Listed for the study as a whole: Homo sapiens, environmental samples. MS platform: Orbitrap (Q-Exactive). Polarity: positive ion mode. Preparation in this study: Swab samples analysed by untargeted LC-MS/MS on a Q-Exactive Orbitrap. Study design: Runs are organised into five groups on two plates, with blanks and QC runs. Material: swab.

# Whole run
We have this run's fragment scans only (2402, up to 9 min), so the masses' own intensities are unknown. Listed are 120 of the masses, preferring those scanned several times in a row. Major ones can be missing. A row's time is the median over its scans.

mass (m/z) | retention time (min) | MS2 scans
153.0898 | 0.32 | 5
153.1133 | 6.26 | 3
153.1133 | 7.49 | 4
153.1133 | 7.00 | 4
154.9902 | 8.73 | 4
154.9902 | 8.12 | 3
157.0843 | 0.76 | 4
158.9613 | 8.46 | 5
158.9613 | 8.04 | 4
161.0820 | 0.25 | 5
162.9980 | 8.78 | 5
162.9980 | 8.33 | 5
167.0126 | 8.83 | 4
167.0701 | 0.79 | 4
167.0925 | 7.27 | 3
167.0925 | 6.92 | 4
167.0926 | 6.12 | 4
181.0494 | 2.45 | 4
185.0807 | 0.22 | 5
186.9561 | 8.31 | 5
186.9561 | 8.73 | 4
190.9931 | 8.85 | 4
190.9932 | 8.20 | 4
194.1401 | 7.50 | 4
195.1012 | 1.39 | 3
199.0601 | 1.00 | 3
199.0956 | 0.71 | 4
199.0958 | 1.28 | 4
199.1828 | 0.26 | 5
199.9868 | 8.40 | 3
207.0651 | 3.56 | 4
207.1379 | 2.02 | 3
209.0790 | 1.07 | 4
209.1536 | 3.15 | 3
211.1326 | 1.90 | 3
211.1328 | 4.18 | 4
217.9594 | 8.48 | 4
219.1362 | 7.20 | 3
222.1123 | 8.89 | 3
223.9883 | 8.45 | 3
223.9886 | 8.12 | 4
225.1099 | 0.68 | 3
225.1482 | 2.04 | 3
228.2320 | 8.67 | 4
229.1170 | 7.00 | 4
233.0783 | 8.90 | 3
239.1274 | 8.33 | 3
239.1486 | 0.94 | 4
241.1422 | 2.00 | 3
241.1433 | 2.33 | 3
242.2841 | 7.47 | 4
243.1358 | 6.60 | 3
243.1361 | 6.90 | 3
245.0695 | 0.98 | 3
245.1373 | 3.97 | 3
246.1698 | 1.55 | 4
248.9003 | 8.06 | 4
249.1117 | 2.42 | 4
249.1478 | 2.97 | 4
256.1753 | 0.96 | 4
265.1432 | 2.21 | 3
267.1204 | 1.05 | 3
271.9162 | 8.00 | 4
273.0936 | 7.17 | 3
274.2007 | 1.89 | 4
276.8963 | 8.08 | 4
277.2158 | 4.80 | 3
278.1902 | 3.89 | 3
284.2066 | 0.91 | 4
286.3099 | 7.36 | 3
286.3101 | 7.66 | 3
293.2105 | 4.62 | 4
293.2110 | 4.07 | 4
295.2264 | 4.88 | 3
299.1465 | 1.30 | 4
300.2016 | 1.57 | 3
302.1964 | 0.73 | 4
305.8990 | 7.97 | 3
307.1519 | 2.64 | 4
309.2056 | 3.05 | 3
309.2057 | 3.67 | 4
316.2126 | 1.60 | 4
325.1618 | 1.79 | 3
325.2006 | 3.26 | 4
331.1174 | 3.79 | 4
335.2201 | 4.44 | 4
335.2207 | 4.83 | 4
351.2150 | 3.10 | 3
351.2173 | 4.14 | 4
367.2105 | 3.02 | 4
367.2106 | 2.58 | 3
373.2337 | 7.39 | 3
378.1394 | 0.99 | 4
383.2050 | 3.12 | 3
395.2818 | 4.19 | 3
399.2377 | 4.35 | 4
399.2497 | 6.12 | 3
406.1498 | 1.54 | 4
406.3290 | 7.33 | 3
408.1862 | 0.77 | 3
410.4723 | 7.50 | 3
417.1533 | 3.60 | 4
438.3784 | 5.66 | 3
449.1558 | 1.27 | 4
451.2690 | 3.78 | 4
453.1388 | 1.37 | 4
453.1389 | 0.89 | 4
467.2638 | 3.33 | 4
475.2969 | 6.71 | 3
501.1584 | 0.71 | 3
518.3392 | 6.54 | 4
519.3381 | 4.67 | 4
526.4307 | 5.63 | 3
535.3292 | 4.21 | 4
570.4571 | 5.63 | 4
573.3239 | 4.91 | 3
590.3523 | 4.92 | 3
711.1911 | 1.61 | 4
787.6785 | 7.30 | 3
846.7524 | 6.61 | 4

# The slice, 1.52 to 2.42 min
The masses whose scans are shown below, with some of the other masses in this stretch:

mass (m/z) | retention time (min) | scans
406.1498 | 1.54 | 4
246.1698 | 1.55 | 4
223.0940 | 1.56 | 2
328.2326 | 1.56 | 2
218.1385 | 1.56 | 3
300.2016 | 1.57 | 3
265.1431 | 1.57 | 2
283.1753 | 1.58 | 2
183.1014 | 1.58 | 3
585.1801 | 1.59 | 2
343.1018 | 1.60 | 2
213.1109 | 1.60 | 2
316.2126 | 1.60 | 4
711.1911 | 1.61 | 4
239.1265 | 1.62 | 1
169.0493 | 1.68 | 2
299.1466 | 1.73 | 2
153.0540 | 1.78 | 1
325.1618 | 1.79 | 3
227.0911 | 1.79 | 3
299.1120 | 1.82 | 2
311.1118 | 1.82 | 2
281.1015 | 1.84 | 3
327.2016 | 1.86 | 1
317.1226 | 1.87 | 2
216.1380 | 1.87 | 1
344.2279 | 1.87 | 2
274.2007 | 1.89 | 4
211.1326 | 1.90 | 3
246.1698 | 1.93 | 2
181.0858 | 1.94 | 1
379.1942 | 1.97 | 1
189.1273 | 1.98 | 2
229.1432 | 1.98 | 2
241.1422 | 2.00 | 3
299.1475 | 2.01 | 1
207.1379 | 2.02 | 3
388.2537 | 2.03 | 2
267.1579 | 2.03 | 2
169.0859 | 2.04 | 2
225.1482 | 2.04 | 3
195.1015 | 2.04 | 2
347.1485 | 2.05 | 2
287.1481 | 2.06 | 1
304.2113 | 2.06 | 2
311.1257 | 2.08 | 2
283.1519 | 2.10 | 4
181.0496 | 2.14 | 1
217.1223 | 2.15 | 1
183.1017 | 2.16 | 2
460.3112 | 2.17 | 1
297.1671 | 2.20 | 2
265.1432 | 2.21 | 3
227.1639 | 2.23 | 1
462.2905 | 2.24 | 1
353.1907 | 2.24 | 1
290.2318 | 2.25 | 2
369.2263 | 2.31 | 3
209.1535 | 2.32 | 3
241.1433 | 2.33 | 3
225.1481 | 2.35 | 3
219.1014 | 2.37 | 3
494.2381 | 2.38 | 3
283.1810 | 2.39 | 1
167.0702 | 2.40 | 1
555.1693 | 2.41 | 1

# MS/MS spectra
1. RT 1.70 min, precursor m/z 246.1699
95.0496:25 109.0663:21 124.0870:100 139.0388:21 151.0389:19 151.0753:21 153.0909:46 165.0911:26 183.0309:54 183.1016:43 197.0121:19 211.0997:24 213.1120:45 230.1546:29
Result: Ion formula probably C12H24NO4+. Much of the strong signal is not assigned to this ion.

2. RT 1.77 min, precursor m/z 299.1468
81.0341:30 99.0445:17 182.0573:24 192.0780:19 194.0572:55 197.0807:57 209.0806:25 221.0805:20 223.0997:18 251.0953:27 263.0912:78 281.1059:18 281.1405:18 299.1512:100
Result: Small ions: 99.0445 C5H7O2+. No confident formula. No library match.

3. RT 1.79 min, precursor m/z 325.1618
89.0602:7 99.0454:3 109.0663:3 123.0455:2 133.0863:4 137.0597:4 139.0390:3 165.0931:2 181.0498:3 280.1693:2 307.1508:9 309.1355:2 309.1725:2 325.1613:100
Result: Likely formula C15H26O6 ([M+Na]+, ion C15H26NaO6+).

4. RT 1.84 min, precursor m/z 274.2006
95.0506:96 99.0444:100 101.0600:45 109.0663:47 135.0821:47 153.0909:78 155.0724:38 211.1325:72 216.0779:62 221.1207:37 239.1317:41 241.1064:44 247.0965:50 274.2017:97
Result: Ion formula probably C14H28NO4+. This scan alone may not settle the call.

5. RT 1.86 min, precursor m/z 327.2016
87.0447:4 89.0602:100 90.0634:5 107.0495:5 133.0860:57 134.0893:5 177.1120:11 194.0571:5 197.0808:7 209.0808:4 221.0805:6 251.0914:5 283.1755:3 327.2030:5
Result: C14H30O8, seen as [M+H]+; assigned to heptaethylene glycol, OCCOCCOCCOCCOCCOCCOCCO. Class: Organooxygen compounds.
Fragment ions:
  89.0602 C4H9O2+ (piece *CCOCCO)
  107.0495 C7H7O+
  177.1120 C8H17O4+ (piece *CCOCCOCCOCCO)
  327.2030 C14H31O8+ (precursor)
Candidates for C14H30O8 [M+H]+, with the chance of each:
  heptaethylene glycol, OCCOCCOCCOCCOCCOCCOCCO 0.93
  not listed 0.07

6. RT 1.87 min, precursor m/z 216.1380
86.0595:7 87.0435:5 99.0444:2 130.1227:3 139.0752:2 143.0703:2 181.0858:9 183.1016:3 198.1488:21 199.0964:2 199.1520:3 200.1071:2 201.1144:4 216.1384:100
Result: Ion formula probably C14H18NO+.

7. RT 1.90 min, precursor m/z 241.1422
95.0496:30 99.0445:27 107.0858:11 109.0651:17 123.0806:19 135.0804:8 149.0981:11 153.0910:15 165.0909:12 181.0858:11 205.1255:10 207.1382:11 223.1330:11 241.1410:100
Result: Small ions: 153.0910 C9H13O2+, 109.0651 C7H9O+, 107.0858 C8H11+, 99.0445 C5H7O2+, 95.0496 C6H7O+. No confident formula. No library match.

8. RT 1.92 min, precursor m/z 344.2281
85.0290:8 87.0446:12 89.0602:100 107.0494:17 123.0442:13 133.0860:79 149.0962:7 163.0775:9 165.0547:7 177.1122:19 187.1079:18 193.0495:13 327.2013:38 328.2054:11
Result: Comes out with scan 5, and the two masses fit one molecule, C14H30O8, as [M+H]+ there and [M+NH4]+ here. [M+NH4]+ of C14H30O8, probably heptaethylene glycol, OCCOCCOCCOCCOCCOCCOCCO. Class: Organooxygen compounds.
Fragment ions:
  85.0290 C4H5O2+
  87.0446 C4H7O2+
  89.0602 C4H9O2+ (piece *CCOCCO)
  107.0494 C7H7O+
  123.0442 C7H7O2+
  165.0547 C9H9O3+
  177.1122 C8H17O4+ (piece *CCOCCOCCOCCO)
  327.2013 C14H31O8+ loss of NH3
Candidates for C14H30O8 [M+NH4]+, with the chance of each:
  heptaethylene glycol, OCCOCCOCCOCCOCCOCCOCCO 0.90
  not listed 0.10

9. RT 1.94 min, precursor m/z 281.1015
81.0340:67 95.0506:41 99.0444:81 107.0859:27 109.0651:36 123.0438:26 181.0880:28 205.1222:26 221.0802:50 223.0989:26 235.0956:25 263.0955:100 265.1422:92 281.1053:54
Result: Ion formula probably C14H17O6+.
Fragment ions:
  81.0340 C5H5O+
  99.0444 C5H7O2+ loss of C9H10O4
  107.0859 C8H11+ loss of C6H6O6
  109.0651 C7H9O+ loss of C7H8O5
  123.0438 C7H7O2+ loss of C7H10O4
  221.0802 C12H13O4+ loss of C2H4O2
  235.0956 C13H15O4+ loss of CH2O2
  281.1053 C14H17O6+ (precursor)

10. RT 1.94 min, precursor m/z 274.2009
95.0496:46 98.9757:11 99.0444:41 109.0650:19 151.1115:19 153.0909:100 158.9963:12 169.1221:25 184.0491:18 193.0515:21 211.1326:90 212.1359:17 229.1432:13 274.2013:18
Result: Likely formula C14H24O4 ([M+NH4]+, ion C14H28NO4+).
Fragment ions:
  95.0496 C6H7O+
  99.0444 C5H7O2+ loss of C9H21NO2
  109.0650 C7H9O+
  169.1221 C10H17O2+ loss of C4H11NO2
  211.1326 C12H19O3+
  229.1432 C12H21O4+ loss of C2H7N
  274.2013 C14H28NO4+ (precursor)

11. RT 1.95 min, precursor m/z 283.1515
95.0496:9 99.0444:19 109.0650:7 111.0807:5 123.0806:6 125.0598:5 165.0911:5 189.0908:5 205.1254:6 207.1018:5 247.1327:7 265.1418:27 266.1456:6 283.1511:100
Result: Likely formula C13H24O5 ([M+Na]+, ion C13H24NaO5+). This scan alone may not settle the call.
Fragment ions:
  95.0496 C6H7O+
  99.0444 C5H7O2+ loss of C8H17NaO3
  109.0650 C7H9O+
  111.0807 C7H11O+ loss of C6H13NaO4
  125.0598 C7H9O2+
  165.0911 C10H13O2+
  265.1418 C13H22NaO4+ loss of H2O
  283.1511 C13H24NaO5+ (precursor)

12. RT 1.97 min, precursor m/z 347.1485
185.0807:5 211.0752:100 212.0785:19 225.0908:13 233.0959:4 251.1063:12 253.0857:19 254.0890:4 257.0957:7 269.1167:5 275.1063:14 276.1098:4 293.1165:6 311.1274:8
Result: Tentatively Oc1ccc2cc1-c1cc(ccc1O)CC(O)C(O)CC(O)C(O)C2 or a related isomer (C19H22O6, [M+H]+).
Fragment ions:
  185.0807 C9H13O4+ loss of C10H10O2
  211.0752 C14H11O2+ loss of C5H12O4
  225.0908 C15H13O2+ loss of C4H10O4
  251.1063 C17H15O2+
  253.0857 C16H13O3+
  257.0957 C19H13O+
  269.1167 C17H17O3+ loss of C2H6O3
  275.1063 C19H15O2+
  293.1165 C19H17O3+ loss of 3 H2O
  311.1274 C19H19O4+ loss of 2 H2O
Candidates for C19H22O6 [M+H]+, with the chance of each:
  Oc1ccc2cc1-c1cc(ccc1O)CC(O)C(O)CC(O)C(O)C2 0.35
  Oc1ccc2cc1-c1cc(ccc1O)CC(O)C(O)C(O)CC(O)C2 0.11
  not listed 0.54

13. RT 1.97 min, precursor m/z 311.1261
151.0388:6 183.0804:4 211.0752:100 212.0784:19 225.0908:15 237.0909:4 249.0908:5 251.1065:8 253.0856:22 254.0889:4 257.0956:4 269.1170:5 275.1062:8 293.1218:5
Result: Formula candidates: C11H23N2O6S+, score 0.12. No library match.

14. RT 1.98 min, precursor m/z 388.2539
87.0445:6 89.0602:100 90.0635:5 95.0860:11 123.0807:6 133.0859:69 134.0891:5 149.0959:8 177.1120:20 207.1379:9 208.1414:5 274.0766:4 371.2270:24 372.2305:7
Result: [M+NH4]+ of C16H34O9, probably Octaethylene glycol, OCCOCCOCCOCCOCCOCCOCCOCCO. Class: Organooxygen compounds.
Fragment ions:
  87.0445 C4H7O2+
  89.0602 C4H9O2+ (piece *CCOCCO)
  95.0860 C7H11+
  177.1120 C8H17O4+ (piece *CCOCCOCCOCCO)
  207.1379 C13H19O2+
  371.2270 C16H35O9+ loss of NH3
Candidates for C16H34O9 [M+NH4]+, with the chance of each:
  Octaethylene glycol, OCCOCCOCCOCCOCCOCCOCCOCCO 0.87
  not listed 0.13

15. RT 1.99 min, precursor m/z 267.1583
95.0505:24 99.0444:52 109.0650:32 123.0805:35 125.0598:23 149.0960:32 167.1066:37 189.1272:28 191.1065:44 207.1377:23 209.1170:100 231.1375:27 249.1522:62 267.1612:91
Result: Losses from the precursor: 2 H2O to 231.1375, C2H4O2 to 207.1377. Small ions: 125.0598 C7H9O2+, 109.0650 C7H9O+, 99.0444 C5H7O2+. No confident formula. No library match.

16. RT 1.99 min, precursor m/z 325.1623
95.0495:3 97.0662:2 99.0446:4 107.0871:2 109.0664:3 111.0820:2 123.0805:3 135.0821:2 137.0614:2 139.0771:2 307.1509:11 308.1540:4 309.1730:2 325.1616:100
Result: Composition C15H26NaO6+; not identified further. This scan alone may not settle the call.

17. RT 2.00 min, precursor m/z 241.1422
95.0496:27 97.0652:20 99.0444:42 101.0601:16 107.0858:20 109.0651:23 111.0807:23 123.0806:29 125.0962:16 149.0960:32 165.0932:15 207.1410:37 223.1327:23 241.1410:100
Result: Losses from the precursor: H2O to 223.1327. Small ions: 111.0807 C7H11O+, 109.0651 C7H9O+, 107.0858 C8H11+, 101.0601 C5H9O2+, 99.0444 C5H7O2+, 97.0652 C6H9O+, 95.0496 C6H7O+. No confident formula. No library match.

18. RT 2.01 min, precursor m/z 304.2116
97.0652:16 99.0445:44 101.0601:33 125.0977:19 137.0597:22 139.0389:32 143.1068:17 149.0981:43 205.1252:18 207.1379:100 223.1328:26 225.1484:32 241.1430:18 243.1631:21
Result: Likely formula C15H26O5 ([M+NH4]+, ion C15H30NO5+). This scan alone may not settle the call.
Fragment ions:
  97.0652 C6H9O+
  99.0445 C5H7O2+
  101.0601 C5H9O2+
  137.0597 C8H9O2+
  139.0389 C7H7O3+
  143.1068 C8H15O2+ loss of C7H15NO3
  207.1379 C13H19O2+
  223.1328 C13H19O3+
  225.1484 C13H21O3+
  241.1430 C13H21O4+

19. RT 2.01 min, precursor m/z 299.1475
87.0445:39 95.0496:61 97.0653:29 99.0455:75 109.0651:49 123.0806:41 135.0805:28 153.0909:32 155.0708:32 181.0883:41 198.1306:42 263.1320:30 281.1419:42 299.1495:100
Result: Ion formula probably C14H20N4NaO2+. This ion alone may not settle the call.
Fragment ions:
  87.0445 C4H7O2+
  95.0496 C6H7O+
  97.0653 C6H9O+
  109.0651 C7H9O+ loss of C7H11N4NaO
  153.0909 C9H13O2+ loss of C5H7N4Na
  155.0708 C9H10NNa+•
  181.0883 C13H11N+•
  299.1495 C14H20N4NaO2+ (precursor)

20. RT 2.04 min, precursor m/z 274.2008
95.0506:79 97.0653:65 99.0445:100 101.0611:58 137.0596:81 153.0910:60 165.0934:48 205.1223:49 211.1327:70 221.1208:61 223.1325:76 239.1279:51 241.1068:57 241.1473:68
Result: Ion formula probably C14H28NO4+. Much of the strong signal is not assigned to this ion.

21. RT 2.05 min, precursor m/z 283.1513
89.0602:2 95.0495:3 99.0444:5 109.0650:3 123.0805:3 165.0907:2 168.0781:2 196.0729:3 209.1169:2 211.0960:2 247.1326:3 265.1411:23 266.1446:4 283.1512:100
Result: Likely formula C13H24O5 ([M+Na]+, ion C13H24NaO5+).
Fragment ions:
  89.0602 C4H9O2+ loss of C9H15NaO3
  95.0495 C6H7O+
  99.0444 C5H7O2+ loss of C8H17NaO3
  109.0650 C7H9O+
  165.0907 C10H13O2+
  209.1169 C12H17O3+
  265.1411 C13H22NaO4+ loss of H2O
  283.1512 C13H24NaO5+ (precursor)

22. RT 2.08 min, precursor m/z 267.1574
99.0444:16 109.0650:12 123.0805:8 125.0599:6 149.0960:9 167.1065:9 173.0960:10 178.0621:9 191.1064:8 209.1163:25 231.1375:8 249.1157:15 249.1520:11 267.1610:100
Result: Losses from the precursor: 2 H2O to 231.1375. Small ions: 125.0599 C7H9O2+, 109.0650 C7H9O+, 99.0444 C5H7O2+. No confident formula. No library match.

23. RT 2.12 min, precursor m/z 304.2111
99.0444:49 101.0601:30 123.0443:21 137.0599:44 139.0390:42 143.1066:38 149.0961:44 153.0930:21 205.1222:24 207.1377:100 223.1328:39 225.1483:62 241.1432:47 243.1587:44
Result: Ion formula probably C15H30NO5+. This scan alone may not settle the call.
Fragment ions:
  99.0444 C5H7O2+
  101.0601 C5H9O2+
  123.0443 C7H7O2+
  137.0599 C8H9O2+
  139.0390 C7H7O3+
  143.1066 C8H15O2+ loss of C7H15NO3
  205.1222 C13H17O2+
  207.1377 C13H19O2+
  223.1328 C13H19O3+
  225.1483 C13H21O3+
  241.1432 C13H21O4+
  243.1587 C13H23O4+ loss of C2H7NO

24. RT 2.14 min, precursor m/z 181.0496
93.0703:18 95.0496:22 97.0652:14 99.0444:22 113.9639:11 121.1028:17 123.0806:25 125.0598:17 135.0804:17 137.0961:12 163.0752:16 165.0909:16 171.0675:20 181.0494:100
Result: Composition C9H9O4+; not identified further. Possibly formed in the source.

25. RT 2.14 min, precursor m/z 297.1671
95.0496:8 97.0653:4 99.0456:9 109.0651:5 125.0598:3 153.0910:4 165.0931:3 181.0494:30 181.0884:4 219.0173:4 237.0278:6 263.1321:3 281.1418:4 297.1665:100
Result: Ion formula probably C14H26NaO5+. The call may need more than this one scan.

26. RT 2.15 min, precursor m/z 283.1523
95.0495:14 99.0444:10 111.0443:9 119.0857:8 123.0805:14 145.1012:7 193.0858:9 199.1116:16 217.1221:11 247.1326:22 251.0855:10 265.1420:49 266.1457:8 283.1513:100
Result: Ion formula probably C13H24NaO5+. This scan alone may not settle the call.
Fragment ions:
  95.0495 C6H7O+
  99.0444 C5H7O2+ loss of C8H17NaO3
  111.0443 C6H7O2+
  119.0857 C9H11+
  145.1012 C11H13+
  265.1420 C13H22NaO4+ loss of H2O
  283.1513 C13H24NaO5+ (precursor)

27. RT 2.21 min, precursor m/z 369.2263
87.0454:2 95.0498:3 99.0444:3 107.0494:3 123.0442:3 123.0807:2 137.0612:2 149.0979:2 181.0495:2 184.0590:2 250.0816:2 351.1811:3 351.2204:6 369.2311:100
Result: Small ions: 123.0442 C7H7O2+, 107.0494 C7H7O+, 99.0444 C5H7O2+. No confident formula. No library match.

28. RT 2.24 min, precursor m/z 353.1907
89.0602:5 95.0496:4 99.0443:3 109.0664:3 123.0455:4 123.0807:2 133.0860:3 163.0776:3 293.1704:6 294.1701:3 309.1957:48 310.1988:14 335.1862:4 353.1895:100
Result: Losses from the precursor: C2H4O2 to 293.1704. Small ions: 99.0443 C5H7O2+, 95.0496 C6H7O+, 89.0602 C4H9O2+. No confident formula. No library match.

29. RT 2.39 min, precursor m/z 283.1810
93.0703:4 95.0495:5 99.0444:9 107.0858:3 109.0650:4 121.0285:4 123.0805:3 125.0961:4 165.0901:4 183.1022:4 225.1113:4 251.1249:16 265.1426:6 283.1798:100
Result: Small ions: 109.0650 C7H9O+, 107.0858 C8H11+, 95.0495 C6H7O+, 93.0703 C7H9+. No confident formula. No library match.

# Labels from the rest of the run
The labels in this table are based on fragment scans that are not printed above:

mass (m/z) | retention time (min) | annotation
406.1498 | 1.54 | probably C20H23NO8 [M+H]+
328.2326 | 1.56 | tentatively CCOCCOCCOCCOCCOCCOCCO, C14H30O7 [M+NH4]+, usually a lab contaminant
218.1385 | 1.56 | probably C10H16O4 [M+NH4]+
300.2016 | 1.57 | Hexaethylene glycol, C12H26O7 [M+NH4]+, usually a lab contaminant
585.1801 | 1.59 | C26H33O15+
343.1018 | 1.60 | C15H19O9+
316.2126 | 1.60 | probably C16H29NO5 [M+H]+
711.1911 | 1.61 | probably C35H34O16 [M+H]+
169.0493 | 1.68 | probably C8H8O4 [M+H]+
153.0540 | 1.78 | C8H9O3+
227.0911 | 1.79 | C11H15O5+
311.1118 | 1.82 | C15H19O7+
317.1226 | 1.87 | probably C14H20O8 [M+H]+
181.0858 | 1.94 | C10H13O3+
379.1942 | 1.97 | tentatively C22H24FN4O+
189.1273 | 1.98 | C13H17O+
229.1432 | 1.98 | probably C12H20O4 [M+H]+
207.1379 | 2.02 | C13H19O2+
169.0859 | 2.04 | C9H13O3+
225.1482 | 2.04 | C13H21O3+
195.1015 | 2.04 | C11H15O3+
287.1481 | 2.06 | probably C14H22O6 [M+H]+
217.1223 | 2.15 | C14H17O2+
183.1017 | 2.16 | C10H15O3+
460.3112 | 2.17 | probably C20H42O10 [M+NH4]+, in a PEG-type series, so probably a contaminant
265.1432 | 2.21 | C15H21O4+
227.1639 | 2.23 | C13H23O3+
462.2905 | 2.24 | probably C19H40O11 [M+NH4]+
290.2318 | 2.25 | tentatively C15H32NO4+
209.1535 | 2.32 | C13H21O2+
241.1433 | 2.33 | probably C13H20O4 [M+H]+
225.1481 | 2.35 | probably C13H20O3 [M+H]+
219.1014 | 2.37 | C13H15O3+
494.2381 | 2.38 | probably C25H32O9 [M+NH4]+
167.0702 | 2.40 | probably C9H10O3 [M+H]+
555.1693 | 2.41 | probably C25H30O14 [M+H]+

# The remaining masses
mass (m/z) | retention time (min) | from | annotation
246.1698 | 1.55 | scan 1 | tentatively C12H24NO4+ (the spectrum may be mixed)
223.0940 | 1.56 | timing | probably [M+Na]+ of the molecule that gives 218.1385 (C10H16O4)
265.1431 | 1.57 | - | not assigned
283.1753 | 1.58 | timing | probably [M+H]+ of the molecule that gives 300.2016 (Hexaethylene glycol), usually a lab contaminant
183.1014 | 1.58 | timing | probably [M+H-H2O]+ of the molecule that gives 218.1385 (C10H16O4)
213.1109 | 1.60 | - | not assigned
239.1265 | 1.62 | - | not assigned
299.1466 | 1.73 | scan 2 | not assigned
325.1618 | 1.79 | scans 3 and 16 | probably C15H26O6 [M+Na]+
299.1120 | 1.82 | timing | probably [M+H-H2O]+ of the molecule that gives 317.1226 (C14H20O8)
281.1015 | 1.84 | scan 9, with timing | probably [M+H-2H2O]+ of the molecule that gives 317.1226 (C14H20O8)
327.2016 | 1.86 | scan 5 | heptaethylene glycol, C14H30O8 [M+H]+, usually a lab contaminant
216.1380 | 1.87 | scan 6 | tentatively C14H18NO+
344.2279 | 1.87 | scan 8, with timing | probably [M+NH4]+ of the molecule that gives 327.2016 (heptaethylene glycol), usually a lab contaminant
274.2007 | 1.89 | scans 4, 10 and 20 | probably C14H24O4 [M+NH4]+
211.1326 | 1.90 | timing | probably [M+H-H2O]+ of the molecule that gives 229.1432 (C12H20O4)
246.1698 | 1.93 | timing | probably [M+NH4]+ of the molecule that gives 229.1432 (C12H20O4)
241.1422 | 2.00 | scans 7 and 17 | not assigned
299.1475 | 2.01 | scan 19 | tentatively C14H20N4NaO2+
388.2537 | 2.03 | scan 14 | likely Octaethylene glycol, C16H34O9 [M+NH4]+, usually a lab contaminant
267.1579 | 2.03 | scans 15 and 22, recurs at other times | not assigned (perhaps background, or a peak's tail)
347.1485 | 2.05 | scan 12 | tentatively Oc1ccc2cc1-c1cc(ccc1O)CC(O)C(O)CC(O)C(O)C2 or an isomer, C19H22O6 [M+H]+
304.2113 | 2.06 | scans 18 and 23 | probably C15H26O5 [M+NH4]+
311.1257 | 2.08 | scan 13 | not assigned
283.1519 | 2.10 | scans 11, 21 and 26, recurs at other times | probably C13H24O5 [M+Na]+ (perhaps background, or a peak's tail)
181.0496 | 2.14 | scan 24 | probably C9H9O4+
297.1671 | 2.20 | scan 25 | tentatively C14H26NaO5+
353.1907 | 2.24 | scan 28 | not assigned
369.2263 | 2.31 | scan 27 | not assigned
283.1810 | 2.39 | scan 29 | not assigned

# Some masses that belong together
- At 1.56 min, 3 masses probably come from one molecule, C10H16O4: 218.1385 [M+NH4]+, 223.0940 [M+Na]+ and 183.1014 [M+H-H2O]+.
- At 1.57 min, 2 masses probably come from one molecule, Hexaethylene glycol (C12H26O7), usually a lab contaminant: 300.2016 [M+NH4]+ and 283.1753 [M+H]+.
- At 1.86 min, 2 masses probably come from one molecule, heptaethylene glycol (C14H30O8), usually a lab contaminant: 327.2016 [M+H]+ and 344.2279 [M+NH4]+.
- At 1.87 min, 3 masses probably come from one molecule, C14H20O8: 317.1226 [M+H]+, 299.1120 [M+H-H2O]+ and 281.1015 [M+H-2H2O]+.
- At 1.98 min, 3 masses probably come from one molecule, C12H20O4: 229.1432 [M+H]+, 246.1698 [M+NH4]+ and 211.1326 [M+H-H2O]+.